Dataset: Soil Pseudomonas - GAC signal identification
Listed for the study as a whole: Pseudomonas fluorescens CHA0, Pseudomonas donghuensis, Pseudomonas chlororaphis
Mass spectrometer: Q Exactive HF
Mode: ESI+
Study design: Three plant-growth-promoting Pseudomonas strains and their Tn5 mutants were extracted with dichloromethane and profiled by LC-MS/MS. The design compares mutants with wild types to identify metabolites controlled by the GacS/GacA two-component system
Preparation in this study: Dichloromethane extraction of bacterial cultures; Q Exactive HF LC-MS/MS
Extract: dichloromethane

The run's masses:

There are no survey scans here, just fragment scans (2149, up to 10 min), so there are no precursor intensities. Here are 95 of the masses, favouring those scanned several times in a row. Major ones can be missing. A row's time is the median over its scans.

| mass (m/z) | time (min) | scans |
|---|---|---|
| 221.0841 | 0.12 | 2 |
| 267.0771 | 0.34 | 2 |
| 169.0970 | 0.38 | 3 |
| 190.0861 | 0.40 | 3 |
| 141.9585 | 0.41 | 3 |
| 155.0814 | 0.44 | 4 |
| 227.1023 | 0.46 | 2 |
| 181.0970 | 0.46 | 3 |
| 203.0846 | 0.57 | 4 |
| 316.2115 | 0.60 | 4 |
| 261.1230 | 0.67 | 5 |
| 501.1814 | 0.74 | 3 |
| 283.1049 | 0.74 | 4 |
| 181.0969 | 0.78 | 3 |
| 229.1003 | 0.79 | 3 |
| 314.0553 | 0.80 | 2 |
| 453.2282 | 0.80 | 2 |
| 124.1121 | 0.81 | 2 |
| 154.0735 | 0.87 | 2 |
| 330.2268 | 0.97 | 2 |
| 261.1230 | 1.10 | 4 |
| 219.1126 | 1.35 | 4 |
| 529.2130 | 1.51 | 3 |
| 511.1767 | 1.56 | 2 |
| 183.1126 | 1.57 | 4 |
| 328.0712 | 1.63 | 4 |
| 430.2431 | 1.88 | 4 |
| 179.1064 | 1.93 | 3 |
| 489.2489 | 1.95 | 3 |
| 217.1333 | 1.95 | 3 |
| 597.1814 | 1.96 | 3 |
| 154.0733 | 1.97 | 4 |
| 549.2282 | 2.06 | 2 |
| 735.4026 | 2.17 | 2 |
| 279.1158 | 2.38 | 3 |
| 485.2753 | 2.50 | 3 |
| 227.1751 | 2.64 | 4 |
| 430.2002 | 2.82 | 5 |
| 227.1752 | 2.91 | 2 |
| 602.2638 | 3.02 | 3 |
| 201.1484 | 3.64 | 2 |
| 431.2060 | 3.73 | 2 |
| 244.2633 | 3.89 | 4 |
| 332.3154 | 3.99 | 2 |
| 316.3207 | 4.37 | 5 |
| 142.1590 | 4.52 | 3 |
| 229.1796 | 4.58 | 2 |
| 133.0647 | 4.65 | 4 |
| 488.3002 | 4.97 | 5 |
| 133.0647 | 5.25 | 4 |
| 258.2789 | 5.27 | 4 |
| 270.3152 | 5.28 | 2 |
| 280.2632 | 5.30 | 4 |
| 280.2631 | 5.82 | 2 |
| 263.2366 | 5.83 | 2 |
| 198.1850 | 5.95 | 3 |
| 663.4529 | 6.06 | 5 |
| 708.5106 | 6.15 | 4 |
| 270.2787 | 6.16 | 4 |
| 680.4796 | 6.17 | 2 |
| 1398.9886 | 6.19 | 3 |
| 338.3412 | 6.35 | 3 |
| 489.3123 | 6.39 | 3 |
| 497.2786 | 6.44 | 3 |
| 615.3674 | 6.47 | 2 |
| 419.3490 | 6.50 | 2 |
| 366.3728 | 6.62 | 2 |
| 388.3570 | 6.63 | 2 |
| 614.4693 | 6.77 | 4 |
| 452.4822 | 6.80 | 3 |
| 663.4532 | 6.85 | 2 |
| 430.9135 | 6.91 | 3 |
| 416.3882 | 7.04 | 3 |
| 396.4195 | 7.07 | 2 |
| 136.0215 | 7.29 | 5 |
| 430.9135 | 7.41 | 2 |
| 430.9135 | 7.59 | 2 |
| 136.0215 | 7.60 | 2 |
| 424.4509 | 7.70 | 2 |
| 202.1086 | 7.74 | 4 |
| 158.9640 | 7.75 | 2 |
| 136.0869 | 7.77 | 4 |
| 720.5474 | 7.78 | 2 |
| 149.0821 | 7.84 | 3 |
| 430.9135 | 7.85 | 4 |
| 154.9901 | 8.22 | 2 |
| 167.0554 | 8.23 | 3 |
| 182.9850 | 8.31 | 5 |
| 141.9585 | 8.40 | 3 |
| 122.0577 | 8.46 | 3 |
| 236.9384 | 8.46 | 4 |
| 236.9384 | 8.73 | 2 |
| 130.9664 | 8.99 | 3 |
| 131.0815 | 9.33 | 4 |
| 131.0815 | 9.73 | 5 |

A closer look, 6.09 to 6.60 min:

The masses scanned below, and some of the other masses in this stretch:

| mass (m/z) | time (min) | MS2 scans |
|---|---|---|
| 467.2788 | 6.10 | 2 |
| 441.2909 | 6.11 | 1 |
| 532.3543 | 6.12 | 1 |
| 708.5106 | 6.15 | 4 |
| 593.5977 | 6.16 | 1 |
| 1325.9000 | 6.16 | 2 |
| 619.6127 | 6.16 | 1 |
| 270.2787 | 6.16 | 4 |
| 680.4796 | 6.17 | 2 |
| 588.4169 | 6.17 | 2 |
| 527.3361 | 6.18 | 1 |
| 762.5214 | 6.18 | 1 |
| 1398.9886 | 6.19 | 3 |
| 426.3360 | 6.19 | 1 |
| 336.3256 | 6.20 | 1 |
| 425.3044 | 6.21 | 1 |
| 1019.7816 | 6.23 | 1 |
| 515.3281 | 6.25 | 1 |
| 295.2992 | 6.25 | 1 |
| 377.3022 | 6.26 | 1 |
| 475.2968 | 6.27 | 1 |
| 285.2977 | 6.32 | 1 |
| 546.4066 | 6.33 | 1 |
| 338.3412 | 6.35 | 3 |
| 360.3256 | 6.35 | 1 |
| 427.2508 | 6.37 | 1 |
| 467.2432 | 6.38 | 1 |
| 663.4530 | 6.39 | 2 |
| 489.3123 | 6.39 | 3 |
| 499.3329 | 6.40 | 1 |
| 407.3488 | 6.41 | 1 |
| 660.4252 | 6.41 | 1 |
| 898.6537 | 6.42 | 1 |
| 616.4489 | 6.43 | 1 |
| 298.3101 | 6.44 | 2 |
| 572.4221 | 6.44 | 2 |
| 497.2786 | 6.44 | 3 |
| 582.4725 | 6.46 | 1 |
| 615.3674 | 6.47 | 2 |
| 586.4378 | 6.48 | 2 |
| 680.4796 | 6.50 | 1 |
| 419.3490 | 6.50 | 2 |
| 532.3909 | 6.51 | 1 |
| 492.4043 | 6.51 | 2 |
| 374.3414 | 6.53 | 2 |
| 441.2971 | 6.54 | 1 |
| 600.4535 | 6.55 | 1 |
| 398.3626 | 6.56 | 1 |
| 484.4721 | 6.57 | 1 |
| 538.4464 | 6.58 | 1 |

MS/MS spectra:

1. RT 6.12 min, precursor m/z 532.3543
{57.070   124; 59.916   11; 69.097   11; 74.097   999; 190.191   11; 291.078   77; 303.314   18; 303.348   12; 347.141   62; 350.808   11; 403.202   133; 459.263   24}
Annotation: Best ion formula, uncertain: C31H51NO4P+. This ion alone may not settle the call.

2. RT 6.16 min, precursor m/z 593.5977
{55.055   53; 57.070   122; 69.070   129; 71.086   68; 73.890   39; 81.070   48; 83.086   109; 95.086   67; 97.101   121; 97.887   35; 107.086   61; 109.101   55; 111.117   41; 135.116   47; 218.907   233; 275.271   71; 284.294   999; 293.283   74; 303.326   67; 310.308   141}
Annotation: Fragments: 284.294 C18H38NO+, 69.070 C5H9+, 57.070 C4H9+. Ion formula C38H77N2O2+; adduct and structure open.

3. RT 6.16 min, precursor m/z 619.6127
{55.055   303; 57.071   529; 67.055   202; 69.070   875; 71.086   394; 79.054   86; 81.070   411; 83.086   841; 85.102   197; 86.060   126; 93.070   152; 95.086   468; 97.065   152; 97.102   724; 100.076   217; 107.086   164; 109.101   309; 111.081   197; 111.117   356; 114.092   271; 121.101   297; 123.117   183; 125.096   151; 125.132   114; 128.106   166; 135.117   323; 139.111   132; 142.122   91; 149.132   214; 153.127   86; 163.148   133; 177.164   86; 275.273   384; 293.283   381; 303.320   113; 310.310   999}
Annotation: Peaks explained: 310.310 C20H40NO+, 97.102 C7H13+, 95.086 C7H11+, 83.086 C6H11+, 69.070 C5H9+, 57.071 C4H9+. Ion formula C40H79N2O2+; adduct and structure open.

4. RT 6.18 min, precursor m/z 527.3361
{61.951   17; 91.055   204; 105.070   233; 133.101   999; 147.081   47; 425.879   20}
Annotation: Peaks explained: 147.081 C10H11O+, 133.101 C10H13+, 105.070 C8H9+, 91.055 C7H7+. Best ion formula, uncertain: C32H47O6+.

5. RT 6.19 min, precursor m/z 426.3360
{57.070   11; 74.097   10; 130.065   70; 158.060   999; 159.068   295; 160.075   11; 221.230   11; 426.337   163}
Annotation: Assigned product ions: 158.060 C10H8NO+, 130.065 C9H8N+. Ion formula C28H44NO2+; adduct and structure open.

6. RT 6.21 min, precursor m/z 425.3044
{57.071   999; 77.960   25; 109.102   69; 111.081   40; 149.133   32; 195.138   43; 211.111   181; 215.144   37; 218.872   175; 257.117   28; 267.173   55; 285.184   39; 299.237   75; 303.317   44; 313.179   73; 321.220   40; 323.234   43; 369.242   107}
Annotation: Fragment formulas: 211.111 C15H15O+, 57.071 C4H9+. Ion formula C28H41O3+; adduct and structure open.

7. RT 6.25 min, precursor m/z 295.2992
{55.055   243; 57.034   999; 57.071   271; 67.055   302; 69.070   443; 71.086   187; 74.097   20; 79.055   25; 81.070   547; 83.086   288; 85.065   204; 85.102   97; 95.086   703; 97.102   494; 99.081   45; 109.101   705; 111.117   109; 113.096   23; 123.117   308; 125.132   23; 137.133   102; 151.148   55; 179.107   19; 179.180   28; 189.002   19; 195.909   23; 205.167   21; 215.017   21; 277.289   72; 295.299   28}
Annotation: Fragment formulas: 109.101 C8H13+, 95.086 C7H11+, 57.034 C3H5O+. Ion formula C20H39O+; adduct and structure open.

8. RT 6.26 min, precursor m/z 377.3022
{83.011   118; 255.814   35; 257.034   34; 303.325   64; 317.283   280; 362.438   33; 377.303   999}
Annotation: Fragments: 317.283 C20H38NaO+, 83.011 C2H4NaO2+. Ion C22H42NaO3+, likely [M+Na]+ of C22H42O3; structure open.

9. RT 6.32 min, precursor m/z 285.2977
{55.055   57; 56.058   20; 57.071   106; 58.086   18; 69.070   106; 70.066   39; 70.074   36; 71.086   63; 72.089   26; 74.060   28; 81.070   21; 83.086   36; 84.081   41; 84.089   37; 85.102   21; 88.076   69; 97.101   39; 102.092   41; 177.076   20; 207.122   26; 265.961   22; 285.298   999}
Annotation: Ion C18H38NO+, likely [M+H]+ of C18H37NO; structure open. The selected precursor is its M+1 isotope peak.

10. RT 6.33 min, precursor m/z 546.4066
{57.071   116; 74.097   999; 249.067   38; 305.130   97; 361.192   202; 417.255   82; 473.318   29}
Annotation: Low-mass fragments fit 74.097 C4H12N+. Tentative formulas, best first: C33H57NO3P+, score 0.17. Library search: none.

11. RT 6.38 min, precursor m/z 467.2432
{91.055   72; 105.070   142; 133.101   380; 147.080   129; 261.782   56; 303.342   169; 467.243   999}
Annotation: Low-mass fragments fit 147.080 C10H11O+, 133.101 C10H13+, 105.070 C8H9+, 91.055 C7H7+. Possible markers: 91.055 (benzyl or tropylium). No formula scored well. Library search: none.

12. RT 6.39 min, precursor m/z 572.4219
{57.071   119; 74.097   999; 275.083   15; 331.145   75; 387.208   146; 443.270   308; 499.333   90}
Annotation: Low-mass fragments fit 74.097 C4H12N+. Tentative formulas, best first: C35H59NO3P+, score 0.18. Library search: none.

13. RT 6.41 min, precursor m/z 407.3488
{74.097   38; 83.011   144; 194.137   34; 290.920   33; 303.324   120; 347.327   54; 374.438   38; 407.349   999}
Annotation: Precursor loses C2H4O2 to 347.327. Low-mass fragments fit 74.097 C4H12N+. No formula scored well. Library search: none.

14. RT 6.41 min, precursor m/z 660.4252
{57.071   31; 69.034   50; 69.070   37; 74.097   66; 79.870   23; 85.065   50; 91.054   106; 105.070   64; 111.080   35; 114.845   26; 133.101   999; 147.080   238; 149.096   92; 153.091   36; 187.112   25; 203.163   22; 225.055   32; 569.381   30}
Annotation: Low-mass fragments fit 149.096 C10H13O+, 133.101 C10H13+, 105.070 C8H9+, 91.054 C7H7+, 74.097 C4H12N+. No formula scored well. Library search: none.

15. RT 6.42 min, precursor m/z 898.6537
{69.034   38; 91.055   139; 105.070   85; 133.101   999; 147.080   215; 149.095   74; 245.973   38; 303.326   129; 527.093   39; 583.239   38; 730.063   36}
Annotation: Low-mass fragments fit 133.101 C10H13+, 105.070 C8H9+, 91.055 C7H7+. No formula scored well. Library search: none.

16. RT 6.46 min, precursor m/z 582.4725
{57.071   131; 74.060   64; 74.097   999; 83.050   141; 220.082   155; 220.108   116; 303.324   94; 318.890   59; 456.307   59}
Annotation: Tentative formulas, best first: C34H64NO6+, score 0.72. Assuming C34H64NO6+: peaks explained: 220.082 C8H14NO6+, 83.050 C5H7O+. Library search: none.

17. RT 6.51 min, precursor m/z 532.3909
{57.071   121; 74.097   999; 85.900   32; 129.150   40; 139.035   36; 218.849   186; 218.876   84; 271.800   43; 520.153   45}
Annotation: Best ion formula, uncertain: C32H55NO3P+. This ion alone may not settle the call.

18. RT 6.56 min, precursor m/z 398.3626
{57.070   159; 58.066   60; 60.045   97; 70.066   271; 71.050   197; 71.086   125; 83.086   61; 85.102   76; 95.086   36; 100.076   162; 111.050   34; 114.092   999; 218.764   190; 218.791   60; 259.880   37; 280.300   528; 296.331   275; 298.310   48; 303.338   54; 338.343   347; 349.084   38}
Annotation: Precursor loses C2H4O2 to 338.343. Ion C24H48NO3+, likely [M+H]+ of C24H47NO3; structure open. Likely class: Carboxylic acids and derivatives.

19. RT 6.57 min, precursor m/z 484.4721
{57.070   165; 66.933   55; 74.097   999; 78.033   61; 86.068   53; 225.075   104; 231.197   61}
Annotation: Best ion formula, uncertain: C30H62NO3+.

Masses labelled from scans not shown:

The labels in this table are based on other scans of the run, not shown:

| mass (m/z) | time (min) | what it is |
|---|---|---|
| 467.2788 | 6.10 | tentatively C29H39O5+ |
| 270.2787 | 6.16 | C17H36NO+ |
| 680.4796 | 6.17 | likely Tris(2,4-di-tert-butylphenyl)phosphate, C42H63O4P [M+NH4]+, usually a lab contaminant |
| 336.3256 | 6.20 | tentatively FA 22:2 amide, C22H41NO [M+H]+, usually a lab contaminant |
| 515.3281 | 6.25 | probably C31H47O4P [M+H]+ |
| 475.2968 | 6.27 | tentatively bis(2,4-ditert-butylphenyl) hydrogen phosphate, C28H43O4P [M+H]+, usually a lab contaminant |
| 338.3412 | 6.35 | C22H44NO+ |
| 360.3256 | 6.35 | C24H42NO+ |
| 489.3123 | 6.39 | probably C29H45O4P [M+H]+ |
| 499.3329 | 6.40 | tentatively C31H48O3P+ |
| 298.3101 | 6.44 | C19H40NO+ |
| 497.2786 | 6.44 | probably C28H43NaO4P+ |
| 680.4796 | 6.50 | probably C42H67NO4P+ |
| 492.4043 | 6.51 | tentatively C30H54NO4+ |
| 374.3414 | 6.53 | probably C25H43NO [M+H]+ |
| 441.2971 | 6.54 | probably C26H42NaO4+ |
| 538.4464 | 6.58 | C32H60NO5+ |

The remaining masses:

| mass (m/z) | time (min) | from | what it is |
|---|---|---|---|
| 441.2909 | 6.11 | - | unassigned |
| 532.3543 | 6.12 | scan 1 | tentatively C31H51NO4P+ |
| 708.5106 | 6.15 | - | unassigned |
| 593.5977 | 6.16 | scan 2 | C38H77N2O2+ |
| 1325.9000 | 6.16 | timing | probably [2M+H]+ of the molecule that gives 680.4796 (likely Tris(2,4-di-tert-butylphenyl)phosphate), usually a lab contaminant |
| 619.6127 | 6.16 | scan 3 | C40H79N2O2+ |
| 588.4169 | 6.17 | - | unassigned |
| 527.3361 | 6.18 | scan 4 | tentatively C32H47O6+ |
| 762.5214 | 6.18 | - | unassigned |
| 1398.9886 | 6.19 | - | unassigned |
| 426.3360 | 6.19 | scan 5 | C28H44NO2+ |
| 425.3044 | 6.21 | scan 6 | C28H41O3+ |
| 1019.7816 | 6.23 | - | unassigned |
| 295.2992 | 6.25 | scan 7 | C20H39O+ |
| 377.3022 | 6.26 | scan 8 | probably C22H42O3 [M+Na]+ |
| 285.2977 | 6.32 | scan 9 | perhaps an isotope peak of C18H38NO+ |
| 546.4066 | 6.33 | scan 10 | unassigned |
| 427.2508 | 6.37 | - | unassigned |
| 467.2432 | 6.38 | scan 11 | unassigned |
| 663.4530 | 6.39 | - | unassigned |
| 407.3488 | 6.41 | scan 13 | unassigned |
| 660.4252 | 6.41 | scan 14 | unassigned |
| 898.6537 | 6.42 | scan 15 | unassigned |
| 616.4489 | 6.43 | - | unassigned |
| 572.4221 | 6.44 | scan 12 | unassigned |
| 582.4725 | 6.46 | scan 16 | unassigned |
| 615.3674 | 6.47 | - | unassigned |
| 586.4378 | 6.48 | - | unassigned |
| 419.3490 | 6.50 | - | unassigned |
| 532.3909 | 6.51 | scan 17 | tentatively C32H55NO3P+ |
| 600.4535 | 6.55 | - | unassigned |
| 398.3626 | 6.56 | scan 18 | probably C24H47NO3 [M+H]+ |
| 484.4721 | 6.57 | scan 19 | tentatively C30H62NO3+ |

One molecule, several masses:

- At 6.17 min, 2 masses probably come from one molecule, likely Tris(2,4-di-tert-butylphenyl)phosphate (C42H63O4P), usually a lab contaminant: 680.4796 [M+NH4]+ and 1325.9000 [2M+H]+.